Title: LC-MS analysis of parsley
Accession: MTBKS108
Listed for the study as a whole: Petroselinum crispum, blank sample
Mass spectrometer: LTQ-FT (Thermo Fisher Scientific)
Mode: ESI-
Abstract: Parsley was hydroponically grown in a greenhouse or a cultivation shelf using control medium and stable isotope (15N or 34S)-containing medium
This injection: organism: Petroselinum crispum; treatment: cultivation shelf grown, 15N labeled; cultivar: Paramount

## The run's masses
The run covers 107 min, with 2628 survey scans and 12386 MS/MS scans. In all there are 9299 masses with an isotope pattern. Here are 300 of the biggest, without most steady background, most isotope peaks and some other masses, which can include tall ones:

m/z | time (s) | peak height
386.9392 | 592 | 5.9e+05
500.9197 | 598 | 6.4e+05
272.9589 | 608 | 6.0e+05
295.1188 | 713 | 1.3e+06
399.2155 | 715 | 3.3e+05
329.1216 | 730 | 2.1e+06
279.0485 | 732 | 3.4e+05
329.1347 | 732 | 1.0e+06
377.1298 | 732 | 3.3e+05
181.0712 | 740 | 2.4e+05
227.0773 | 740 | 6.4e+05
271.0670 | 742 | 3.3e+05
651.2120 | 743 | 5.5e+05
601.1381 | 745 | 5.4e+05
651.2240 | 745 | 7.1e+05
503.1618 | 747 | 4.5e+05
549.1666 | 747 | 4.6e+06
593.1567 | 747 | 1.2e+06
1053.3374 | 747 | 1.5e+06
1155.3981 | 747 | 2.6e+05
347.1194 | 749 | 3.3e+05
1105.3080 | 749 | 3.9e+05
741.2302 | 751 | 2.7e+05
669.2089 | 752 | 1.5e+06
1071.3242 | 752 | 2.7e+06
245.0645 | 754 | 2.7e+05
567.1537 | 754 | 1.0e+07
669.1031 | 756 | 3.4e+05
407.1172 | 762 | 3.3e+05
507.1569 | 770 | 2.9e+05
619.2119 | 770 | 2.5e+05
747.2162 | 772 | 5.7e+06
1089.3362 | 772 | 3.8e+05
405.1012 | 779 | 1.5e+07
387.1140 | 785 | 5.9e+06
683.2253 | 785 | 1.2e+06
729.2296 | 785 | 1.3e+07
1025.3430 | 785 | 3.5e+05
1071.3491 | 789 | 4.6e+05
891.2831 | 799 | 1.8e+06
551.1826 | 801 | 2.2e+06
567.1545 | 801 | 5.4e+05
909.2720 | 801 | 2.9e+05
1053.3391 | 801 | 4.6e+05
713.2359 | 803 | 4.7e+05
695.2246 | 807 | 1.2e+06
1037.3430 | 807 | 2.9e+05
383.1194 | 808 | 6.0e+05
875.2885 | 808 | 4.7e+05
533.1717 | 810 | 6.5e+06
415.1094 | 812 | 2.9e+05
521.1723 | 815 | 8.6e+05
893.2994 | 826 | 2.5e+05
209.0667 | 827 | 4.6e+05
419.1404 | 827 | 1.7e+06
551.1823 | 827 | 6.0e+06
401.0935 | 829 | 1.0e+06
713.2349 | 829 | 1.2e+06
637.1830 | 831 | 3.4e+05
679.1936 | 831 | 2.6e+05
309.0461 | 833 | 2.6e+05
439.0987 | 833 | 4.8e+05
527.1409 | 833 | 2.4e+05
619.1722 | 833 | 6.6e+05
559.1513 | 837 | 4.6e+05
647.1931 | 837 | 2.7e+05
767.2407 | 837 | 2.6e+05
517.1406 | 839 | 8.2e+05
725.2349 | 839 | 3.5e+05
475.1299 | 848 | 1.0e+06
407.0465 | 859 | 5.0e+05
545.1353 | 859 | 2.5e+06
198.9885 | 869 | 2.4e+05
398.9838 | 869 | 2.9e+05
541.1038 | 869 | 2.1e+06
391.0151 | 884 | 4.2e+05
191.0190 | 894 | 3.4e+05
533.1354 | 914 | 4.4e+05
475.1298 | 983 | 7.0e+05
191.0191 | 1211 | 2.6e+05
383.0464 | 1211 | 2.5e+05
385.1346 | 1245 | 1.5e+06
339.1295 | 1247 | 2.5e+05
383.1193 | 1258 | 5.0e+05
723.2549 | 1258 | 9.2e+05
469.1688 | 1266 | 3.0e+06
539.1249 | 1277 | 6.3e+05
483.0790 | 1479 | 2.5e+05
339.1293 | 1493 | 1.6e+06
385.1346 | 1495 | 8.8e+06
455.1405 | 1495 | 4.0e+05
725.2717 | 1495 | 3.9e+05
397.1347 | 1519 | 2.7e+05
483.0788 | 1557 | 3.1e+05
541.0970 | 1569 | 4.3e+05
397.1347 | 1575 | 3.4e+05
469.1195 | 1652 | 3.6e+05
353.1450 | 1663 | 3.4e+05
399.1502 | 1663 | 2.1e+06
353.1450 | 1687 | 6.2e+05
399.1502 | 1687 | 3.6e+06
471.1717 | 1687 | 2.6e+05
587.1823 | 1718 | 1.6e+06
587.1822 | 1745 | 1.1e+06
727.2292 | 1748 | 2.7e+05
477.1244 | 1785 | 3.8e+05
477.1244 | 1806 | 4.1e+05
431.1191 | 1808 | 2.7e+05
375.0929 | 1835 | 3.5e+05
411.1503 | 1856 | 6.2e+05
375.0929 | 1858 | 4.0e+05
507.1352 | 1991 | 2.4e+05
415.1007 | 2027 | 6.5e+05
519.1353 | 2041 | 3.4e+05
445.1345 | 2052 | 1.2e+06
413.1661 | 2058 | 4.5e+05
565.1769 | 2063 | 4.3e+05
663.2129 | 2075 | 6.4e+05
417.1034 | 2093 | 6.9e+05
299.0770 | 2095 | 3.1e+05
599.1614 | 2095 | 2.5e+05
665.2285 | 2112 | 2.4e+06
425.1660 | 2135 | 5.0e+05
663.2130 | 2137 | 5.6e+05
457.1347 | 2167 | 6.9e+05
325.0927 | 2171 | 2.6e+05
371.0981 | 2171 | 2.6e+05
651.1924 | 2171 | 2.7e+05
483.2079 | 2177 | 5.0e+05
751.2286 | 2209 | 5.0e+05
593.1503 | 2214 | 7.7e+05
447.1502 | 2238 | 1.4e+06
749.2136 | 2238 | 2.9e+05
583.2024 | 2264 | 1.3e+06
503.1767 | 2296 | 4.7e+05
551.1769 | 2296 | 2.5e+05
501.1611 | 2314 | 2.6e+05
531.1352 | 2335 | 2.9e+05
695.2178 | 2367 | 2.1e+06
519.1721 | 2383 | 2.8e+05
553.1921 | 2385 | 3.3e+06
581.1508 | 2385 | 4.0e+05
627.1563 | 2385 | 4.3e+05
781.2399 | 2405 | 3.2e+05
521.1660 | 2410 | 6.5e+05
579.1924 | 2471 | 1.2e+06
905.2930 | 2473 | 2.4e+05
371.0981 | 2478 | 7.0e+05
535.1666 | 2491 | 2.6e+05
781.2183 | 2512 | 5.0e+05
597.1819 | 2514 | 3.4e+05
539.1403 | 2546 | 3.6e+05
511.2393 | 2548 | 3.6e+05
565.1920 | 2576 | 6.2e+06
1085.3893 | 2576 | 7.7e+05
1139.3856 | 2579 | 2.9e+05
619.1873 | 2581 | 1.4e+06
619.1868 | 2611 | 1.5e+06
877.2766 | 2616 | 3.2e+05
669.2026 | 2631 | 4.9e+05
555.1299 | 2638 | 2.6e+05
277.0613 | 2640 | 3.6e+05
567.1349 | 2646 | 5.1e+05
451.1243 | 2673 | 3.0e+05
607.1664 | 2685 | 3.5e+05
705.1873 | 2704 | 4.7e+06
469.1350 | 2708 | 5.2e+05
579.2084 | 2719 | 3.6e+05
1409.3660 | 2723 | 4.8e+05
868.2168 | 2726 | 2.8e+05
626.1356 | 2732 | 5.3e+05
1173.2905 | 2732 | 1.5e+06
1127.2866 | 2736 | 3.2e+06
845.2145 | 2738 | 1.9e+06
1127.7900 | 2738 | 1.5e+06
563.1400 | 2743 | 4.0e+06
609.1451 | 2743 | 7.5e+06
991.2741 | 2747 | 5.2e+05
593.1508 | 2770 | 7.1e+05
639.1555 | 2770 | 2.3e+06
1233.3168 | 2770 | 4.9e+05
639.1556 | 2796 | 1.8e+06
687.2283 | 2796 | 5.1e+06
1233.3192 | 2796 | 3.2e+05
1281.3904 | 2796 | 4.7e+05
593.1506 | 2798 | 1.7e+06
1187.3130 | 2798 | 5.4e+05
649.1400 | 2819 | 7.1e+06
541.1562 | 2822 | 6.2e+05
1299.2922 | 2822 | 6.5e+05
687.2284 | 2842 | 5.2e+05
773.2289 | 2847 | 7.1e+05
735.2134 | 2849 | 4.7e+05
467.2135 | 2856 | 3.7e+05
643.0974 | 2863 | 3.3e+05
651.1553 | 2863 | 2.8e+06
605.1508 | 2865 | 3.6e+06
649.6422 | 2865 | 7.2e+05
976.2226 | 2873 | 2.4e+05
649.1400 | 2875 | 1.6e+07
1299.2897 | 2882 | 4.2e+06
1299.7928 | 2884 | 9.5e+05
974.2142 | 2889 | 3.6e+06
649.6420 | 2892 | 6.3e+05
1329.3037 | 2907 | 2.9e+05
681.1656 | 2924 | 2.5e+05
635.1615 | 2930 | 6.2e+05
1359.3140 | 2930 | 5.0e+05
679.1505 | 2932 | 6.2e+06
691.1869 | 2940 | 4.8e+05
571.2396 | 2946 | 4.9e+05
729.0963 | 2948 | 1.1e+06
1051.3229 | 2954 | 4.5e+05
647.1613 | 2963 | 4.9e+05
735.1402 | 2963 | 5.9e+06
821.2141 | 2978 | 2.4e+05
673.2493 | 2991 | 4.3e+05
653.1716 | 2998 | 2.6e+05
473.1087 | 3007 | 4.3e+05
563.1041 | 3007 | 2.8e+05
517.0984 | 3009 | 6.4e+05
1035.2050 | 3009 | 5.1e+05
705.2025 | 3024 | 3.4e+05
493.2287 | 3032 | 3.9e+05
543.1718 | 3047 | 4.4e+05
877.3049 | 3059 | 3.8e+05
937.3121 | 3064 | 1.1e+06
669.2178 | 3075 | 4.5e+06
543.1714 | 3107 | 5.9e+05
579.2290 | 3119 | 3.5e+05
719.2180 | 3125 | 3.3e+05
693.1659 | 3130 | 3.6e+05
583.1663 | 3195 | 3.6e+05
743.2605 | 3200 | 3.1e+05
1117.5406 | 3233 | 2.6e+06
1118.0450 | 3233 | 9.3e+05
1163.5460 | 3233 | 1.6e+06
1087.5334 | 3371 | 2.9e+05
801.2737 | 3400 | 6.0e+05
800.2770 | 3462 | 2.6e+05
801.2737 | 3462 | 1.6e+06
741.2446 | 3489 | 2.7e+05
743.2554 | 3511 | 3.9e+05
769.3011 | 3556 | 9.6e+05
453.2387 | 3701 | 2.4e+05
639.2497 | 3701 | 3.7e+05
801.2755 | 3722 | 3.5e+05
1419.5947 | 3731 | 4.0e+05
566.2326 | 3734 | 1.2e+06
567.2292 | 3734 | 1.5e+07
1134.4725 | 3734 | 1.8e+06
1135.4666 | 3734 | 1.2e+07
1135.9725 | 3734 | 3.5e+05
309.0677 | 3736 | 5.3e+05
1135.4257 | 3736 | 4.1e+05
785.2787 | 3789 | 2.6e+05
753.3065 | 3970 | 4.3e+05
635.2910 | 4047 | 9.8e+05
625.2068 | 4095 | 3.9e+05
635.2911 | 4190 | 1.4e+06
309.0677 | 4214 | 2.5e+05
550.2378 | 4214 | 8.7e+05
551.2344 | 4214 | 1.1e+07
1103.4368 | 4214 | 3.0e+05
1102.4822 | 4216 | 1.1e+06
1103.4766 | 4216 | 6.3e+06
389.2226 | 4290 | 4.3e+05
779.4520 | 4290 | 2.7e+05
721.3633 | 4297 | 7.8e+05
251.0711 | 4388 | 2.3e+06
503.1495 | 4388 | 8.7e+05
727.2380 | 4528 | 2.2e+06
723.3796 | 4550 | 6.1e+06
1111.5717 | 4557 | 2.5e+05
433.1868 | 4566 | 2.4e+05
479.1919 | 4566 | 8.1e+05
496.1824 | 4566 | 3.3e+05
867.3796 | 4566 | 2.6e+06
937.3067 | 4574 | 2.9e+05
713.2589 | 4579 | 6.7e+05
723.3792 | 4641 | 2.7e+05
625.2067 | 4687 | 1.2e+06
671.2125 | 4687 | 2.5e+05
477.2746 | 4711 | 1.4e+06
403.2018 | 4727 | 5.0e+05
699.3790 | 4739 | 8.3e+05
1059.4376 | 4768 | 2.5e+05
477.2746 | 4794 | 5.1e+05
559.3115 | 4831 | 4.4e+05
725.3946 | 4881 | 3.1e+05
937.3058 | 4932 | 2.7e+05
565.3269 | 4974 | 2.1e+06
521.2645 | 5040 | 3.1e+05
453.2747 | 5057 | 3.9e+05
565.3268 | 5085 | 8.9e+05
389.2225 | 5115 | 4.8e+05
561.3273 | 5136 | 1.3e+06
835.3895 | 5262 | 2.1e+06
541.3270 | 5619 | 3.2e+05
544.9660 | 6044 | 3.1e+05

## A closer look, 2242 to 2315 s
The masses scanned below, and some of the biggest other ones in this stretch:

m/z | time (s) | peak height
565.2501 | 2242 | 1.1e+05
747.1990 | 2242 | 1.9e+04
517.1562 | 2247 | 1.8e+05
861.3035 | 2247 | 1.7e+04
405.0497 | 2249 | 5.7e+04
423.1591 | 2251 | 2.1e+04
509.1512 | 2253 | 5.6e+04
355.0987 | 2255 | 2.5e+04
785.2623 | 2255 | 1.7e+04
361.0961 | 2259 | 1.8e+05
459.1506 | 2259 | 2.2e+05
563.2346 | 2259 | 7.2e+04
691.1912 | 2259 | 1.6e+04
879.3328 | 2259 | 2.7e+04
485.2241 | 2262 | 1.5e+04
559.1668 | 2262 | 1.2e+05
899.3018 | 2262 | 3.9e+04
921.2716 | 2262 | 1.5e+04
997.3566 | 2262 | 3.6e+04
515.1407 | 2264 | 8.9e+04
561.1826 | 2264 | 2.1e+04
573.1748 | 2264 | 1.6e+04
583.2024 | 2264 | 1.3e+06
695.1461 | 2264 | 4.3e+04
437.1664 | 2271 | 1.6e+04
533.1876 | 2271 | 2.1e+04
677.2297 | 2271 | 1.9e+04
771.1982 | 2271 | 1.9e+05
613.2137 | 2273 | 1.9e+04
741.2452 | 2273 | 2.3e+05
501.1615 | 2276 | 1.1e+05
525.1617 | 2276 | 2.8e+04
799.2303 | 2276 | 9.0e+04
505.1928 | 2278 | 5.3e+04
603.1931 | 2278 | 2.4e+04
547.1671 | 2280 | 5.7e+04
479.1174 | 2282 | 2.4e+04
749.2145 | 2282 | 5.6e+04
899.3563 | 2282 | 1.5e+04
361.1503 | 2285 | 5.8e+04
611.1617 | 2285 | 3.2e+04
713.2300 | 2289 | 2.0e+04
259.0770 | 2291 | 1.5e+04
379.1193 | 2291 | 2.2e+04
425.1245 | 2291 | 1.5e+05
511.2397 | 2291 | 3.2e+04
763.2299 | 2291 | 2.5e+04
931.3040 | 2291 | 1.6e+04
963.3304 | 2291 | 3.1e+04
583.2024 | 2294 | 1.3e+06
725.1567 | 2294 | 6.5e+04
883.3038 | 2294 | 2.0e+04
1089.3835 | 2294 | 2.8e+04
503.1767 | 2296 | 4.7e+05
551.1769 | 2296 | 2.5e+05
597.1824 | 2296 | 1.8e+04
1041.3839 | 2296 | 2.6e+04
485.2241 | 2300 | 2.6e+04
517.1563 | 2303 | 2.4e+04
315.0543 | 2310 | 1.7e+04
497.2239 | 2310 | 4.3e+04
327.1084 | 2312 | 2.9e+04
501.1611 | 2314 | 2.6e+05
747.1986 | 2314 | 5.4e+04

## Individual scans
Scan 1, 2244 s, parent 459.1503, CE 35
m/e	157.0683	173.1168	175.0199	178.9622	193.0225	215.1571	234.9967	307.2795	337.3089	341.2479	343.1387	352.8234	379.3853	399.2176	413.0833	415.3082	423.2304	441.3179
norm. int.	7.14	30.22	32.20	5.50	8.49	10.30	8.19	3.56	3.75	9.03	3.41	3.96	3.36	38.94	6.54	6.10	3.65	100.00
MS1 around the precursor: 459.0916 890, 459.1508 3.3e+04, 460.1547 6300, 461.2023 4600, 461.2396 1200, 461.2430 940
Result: Ion formula probably C20H27O12-. Some main peaks are unassigned, so the spectrum may be mixed.

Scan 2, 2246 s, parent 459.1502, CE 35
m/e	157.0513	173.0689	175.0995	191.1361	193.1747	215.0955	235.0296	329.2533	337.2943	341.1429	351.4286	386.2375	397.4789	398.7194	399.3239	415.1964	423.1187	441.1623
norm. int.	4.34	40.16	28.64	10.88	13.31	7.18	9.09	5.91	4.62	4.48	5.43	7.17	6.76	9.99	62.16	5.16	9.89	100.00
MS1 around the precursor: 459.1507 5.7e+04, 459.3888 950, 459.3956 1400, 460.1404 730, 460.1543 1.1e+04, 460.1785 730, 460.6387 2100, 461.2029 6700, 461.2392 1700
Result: Ion formula probably C20H27O12-. This scan alone may not settle the call. Some main peaks are unassigned, so the spectrum may be mixed.

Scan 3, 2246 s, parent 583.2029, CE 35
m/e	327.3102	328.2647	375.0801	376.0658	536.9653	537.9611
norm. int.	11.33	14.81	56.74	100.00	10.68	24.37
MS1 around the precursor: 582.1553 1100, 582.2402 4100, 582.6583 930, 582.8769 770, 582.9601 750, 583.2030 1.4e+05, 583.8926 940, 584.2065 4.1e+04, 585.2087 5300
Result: No formula scored well. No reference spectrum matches.

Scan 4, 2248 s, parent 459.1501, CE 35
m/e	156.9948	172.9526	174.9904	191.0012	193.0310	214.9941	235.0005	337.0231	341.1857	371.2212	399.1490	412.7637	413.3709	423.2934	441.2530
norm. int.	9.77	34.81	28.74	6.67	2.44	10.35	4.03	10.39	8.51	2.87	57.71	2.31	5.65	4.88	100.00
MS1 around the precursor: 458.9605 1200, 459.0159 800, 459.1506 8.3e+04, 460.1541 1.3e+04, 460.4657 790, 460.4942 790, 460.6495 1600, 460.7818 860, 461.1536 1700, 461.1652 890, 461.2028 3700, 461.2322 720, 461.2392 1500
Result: Ion formula probably C20H27O12-. This scan alone may not settle the call. Some main peaks are unassigned, so the spectrum may be mixed.

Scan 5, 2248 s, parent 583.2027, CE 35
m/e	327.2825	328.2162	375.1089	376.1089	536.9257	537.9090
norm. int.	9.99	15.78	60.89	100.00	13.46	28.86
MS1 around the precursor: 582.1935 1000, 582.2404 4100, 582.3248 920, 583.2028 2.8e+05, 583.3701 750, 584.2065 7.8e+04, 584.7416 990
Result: Ion formula probably C27H35O14-. Some main peaks are unassigned, so the spectrum may be mixed.

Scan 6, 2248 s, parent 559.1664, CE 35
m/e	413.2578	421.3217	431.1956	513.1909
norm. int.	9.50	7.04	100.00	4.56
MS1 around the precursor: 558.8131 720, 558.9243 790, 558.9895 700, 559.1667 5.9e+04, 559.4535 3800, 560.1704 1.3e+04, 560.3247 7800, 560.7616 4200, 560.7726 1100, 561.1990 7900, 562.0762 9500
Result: Candidate ion formulas, none certain: C32H26F3N2O2S-, score 0.40. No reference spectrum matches.

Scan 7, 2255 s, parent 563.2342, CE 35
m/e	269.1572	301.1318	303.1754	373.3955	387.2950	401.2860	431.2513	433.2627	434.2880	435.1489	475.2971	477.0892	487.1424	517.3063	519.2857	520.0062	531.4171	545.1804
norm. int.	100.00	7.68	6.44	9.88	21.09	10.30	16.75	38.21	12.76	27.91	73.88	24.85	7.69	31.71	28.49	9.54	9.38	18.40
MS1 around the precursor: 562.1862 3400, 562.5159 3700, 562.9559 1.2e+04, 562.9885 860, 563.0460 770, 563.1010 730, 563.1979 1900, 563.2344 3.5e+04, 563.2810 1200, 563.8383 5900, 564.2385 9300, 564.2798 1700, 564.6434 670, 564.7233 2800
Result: Ion formula probably C25H39O14-. This scan alone may not settle the call. Some main peaks are unassigned, so the spectrum may be mixed.

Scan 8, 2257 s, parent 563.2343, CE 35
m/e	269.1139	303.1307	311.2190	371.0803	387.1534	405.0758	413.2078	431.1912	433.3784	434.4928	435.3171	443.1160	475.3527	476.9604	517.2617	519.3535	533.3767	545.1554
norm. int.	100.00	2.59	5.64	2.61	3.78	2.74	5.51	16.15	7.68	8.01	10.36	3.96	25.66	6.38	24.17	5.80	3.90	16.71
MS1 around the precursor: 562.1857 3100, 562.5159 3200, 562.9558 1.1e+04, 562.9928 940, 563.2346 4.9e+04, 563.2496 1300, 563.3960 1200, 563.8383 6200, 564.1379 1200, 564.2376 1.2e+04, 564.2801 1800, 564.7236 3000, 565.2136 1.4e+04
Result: Ion formula probably C25H39O14-. This scan alone may not settle the call. Some main peaks are unassigned, so the spectrum may be mixed.

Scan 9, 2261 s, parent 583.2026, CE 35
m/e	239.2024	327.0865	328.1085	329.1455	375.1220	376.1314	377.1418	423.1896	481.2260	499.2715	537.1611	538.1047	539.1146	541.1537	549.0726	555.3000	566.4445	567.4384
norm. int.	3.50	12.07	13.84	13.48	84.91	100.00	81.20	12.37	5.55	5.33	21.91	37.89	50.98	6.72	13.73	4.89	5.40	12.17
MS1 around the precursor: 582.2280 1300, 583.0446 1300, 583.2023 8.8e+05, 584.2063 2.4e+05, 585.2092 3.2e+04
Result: Ion formula probably C27H35O14-. This scan alone may not settle the call. Some main peaks are unassigned, so the spectrum may be mixed.

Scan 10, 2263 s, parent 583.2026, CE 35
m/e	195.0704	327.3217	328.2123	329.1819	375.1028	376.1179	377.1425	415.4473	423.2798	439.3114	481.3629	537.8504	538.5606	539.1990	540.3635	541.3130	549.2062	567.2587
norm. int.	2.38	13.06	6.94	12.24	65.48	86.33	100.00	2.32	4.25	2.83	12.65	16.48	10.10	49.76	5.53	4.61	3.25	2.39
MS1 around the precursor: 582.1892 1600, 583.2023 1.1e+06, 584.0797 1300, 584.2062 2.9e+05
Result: Ion formula probably C27H35O14-. This scan alone may not settle the call.

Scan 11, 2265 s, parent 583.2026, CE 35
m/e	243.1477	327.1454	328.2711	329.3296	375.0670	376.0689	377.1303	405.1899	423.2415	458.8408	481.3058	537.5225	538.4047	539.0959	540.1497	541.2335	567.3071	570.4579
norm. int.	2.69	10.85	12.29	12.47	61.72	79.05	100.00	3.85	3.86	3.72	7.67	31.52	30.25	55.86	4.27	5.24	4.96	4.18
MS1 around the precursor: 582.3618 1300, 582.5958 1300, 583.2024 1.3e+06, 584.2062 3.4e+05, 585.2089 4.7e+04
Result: Ion formula probably C27H35O14-. Some main peaks are unassigned, so the spectrum may be mixed.

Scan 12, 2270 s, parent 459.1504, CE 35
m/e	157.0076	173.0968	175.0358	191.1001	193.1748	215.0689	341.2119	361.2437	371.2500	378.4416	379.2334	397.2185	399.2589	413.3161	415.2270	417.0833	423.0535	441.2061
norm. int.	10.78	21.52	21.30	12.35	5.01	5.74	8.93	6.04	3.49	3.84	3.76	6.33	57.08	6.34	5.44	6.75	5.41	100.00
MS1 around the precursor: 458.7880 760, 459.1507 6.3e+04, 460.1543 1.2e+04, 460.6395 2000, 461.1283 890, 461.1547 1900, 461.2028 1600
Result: Ion formula probably C20H27O12-. Some main peaks are unassigned, so the spectrum may be mixed.

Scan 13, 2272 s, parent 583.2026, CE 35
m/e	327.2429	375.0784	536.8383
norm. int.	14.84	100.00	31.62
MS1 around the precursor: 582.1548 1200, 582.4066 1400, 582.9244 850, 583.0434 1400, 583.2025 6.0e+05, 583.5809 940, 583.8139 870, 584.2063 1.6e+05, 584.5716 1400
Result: Ion formula probably C27H35O14-.
Peaks: 375.0784 = C11H19O14-

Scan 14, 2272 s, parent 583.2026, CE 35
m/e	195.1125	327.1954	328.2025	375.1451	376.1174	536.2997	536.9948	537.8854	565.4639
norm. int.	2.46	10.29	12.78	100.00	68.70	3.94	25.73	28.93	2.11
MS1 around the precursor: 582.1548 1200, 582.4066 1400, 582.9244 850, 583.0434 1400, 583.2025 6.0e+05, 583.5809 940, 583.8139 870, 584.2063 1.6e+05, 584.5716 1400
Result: Ion formula probably C27H35O14-.
Peaks: 327.1954 = C21H27O3- | 375.1451 = C20H23O7- | 376.1174 = C19H20O8-•

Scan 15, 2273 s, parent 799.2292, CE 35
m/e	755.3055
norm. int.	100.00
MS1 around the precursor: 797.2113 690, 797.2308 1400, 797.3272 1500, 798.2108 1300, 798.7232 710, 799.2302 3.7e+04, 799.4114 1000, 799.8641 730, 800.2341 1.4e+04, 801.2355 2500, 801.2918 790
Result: Ion formula probably C35H43O21-. This scan alone may not settle the call. Some main peaks are unassigned, so the spectrum may be mixed.

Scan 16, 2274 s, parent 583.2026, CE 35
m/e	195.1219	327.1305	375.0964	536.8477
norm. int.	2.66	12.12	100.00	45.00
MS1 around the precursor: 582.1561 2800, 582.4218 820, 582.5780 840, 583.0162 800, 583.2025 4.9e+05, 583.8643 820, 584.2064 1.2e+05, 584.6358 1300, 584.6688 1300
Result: Ion formula probably C27H35O14-. This scan alone may not settle the call.

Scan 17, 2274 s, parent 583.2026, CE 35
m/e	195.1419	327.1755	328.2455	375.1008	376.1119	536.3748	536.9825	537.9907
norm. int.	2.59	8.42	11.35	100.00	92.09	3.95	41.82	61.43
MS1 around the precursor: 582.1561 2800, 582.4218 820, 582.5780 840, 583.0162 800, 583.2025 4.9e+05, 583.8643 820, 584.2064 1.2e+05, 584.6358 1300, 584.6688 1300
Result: Ion formula probably C27H35O14-. This scan alone may not settle the call. Some main peaks are unassigned, so the spectrum may be mixed.

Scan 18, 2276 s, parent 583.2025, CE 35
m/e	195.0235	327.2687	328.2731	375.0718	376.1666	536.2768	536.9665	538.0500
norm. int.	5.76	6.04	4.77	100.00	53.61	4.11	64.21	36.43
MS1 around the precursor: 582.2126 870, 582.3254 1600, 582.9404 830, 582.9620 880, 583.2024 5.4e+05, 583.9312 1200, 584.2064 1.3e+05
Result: Ion formula probably C27H35O14-. This scan alone may not settle the call.
Peaks: 375.0718 = C18H15O9- | 376.1666 = C24H24O4-•

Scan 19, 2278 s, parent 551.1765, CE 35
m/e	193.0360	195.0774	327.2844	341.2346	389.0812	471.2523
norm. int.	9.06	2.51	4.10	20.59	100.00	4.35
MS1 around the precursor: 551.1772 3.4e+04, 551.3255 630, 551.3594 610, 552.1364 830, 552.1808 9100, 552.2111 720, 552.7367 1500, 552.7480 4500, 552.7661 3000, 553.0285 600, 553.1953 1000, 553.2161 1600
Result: No formula scored well. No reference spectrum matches.

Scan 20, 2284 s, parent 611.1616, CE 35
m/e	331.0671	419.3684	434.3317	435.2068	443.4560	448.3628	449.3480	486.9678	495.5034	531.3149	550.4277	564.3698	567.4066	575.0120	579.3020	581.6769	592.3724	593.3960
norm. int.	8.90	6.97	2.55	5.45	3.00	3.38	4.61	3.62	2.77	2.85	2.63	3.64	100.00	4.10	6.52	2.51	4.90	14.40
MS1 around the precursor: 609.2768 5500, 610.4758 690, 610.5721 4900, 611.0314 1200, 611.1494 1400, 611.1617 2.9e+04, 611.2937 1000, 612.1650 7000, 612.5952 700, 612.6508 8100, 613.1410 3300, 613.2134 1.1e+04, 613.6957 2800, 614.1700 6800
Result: Ion formula probably C27H31O16-. Some main peaks are unassigned, so the spectrum may be mixed.

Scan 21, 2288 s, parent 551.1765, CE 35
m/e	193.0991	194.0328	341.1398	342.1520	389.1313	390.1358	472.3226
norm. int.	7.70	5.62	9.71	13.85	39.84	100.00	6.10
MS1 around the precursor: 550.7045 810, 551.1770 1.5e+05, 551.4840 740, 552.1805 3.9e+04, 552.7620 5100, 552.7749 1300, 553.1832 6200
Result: Ion formula probably C26H31O13-.

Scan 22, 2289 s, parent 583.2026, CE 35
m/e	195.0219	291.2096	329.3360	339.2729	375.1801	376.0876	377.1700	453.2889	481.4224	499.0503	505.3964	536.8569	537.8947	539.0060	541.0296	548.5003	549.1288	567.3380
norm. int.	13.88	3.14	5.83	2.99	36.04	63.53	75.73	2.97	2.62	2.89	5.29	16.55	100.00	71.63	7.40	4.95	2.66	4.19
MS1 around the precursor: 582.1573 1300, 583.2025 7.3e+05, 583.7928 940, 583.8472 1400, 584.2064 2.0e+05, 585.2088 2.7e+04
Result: Ion formula probably C27H35O14-. This scan alone may not settle the call. Some main peaks are unassigned, so the spectrum may be mixed.

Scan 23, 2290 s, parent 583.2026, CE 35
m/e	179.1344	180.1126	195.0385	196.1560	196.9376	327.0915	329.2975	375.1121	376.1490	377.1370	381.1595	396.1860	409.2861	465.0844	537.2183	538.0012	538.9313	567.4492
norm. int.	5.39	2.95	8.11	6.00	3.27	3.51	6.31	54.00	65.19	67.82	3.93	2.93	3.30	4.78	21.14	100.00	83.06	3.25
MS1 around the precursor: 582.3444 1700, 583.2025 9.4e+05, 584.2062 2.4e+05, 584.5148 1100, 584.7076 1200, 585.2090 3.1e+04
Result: Ion formula probably C27H35O14-. This scan alone may not settle the call. Some main peaks are unassigned, so the spectrum may be mixed.

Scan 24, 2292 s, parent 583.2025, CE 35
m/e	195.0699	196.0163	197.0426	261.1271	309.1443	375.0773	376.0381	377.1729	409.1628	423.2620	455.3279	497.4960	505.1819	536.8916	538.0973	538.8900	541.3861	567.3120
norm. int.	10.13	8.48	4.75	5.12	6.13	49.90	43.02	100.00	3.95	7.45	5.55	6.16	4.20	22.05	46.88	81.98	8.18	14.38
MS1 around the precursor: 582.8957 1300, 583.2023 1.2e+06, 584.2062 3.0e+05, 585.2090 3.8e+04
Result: Ion formula probably C27H35O14-. This scan alone may not settle the call. Some main peaks are unassigned, so the spectrum may be mixed.

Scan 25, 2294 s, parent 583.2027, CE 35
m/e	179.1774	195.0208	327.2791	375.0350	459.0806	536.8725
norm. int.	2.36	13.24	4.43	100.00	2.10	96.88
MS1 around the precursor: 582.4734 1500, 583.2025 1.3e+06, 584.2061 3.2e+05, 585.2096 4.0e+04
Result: Ion formula probably C27H35O14-. This scan alone may not settle the call. Some main peaks are unassigned, so the spectrum may be mixed.

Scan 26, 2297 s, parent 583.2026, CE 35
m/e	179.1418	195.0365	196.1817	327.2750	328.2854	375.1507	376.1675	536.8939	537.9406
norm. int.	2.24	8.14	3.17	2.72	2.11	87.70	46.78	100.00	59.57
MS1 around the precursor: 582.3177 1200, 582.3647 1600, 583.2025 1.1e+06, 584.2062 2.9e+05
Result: Ion formula probably C27H35O14-. This scan alone may not settle the call. Some main peaks are unassigned, so the spectrum may be mixed.

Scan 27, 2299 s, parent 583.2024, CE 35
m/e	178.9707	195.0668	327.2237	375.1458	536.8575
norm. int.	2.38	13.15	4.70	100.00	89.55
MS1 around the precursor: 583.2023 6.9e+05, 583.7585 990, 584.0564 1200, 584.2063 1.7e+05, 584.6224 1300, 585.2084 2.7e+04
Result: The ion is C27H35O14-.
Chance of each structure for C26H34O12 [M+HCOO]-: 0.09 Citrusin A, COc1cc(C=CCO)ccc1OC(CO)C(O)c1ccc(OC2OC(CO)C(O)C(O)C2O)c(OC)c1 | 0.05 Olivil 4'-O-glucoside, COc1cc(C2OCC(O)(Cc3ccc(OC4OC(CO)C(O)C(O)C4O)c(OC)c3)C2CO)ccc1O | 0.86 not listed
Peaks: 195.0668 = C10H11O4- | 375.1458 = C20H23O7-

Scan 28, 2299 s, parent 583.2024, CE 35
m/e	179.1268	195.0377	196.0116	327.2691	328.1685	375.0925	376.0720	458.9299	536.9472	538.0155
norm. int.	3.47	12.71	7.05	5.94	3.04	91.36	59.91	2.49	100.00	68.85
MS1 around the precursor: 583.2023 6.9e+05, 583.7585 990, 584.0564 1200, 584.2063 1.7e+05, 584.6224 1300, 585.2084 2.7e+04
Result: Ion formula probably C27H35O14-. This scan alone may not settle the call. Some main peaks are unassigned, so the spectrum may be mixed.

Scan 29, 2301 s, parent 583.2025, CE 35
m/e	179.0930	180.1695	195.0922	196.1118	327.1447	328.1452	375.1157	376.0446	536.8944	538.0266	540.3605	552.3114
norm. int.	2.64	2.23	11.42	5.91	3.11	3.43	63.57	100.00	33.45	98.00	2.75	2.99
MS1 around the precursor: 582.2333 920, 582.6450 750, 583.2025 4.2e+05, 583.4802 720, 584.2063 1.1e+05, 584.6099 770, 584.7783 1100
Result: Ion formula probably C27H35O14-. This scan alone may not settle the call.
Chance of each structure for C26H34O12 [M+HCOO]-: 0.08 Citrusin A, COc1cc(C=CCO)ccc1OC(CO)C(O)c1ccc(OC2OC(CO)C(O)C(O)C2O)c(OC)c1 | 0.04 Olivil 4'-O-glucoside, COc1cc(C2OCC(O)(Cc3ccc(OC4OC(CO)C(O)C(O)C4O)c(OC)c3)C2CO)ccc1O | 0.88 not listed
Peaks: 375.1157 = C12H23O13- | 376.0446 = C17H12O10-•

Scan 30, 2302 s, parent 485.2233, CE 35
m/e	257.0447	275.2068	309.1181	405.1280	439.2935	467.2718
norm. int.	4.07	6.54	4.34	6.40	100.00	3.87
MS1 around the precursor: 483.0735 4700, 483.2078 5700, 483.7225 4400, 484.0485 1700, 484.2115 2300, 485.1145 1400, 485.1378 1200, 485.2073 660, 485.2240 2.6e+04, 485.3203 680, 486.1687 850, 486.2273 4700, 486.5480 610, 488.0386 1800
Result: Ion formula probably C20H37O13-. Some main peaks are unassigned, so the spectrum may be mixed.

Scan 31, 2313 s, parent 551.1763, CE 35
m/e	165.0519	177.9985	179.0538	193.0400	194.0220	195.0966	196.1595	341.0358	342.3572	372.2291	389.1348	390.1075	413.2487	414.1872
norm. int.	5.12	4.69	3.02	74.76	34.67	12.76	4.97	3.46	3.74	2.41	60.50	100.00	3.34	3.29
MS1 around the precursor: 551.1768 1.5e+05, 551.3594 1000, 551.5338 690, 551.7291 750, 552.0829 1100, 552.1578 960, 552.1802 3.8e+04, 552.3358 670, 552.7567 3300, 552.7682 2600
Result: No formula scored well. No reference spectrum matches.

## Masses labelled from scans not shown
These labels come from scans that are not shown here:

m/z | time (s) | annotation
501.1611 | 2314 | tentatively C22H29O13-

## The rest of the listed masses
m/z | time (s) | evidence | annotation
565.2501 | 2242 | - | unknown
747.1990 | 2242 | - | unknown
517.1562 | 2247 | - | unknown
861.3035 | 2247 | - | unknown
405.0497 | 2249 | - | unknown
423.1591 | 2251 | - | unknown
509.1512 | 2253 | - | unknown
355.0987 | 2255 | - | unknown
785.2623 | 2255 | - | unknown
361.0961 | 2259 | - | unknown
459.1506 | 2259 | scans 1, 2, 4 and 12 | tentatively C20H27O12- (the spectrum may be mixed)
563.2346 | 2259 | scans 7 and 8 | tentatively C25H39O14- (the spectrum may be mixed)
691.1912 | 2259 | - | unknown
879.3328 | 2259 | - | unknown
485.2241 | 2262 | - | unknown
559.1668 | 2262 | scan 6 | unknown
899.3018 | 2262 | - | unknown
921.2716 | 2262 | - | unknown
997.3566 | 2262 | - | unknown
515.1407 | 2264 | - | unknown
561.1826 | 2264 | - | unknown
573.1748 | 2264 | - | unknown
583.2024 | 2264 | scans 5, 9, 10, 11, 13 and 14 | tentatively C27H35O14- (the spectrum may be mixed)
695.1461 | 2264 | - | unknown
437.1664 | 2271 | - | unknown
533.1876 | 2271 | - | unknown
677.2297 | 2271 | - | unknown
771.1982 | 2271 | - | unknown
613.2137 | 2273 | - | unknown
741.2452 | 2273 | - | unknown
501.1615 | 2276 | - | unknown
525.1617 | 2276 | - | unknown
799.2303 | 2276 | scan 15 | tentatively C35H43O21- (the spectrum may be mixed)
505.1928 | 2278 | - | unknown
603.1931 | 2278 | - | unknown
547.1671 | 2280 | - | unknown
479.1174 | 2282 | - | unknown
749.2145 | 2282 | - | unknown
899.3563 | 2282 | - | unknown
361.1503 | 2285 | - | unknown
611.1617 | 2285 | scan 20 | tentatively C27H31O16- (the spectrum may be mixed)
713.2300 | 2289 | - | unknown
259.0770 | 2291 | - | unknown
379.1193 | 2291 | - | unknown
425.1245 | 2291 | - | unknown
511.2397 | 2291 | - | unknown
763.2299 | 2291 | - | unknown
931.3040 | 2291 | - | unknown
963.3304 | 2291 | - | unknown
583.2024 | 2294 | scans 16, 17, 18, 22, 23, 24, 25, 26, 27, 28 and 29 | tentatively C27H35O14-
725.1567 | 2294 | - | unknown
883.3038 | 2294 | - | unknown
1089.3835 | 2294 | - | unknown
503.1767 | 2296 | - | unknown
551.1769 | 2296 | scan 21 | tentatively C26H31O13-
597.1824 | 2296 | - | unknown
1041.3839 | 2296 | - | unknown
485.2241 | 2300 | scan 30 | tentatively C20H37O13- (the spectrum may be mixed)
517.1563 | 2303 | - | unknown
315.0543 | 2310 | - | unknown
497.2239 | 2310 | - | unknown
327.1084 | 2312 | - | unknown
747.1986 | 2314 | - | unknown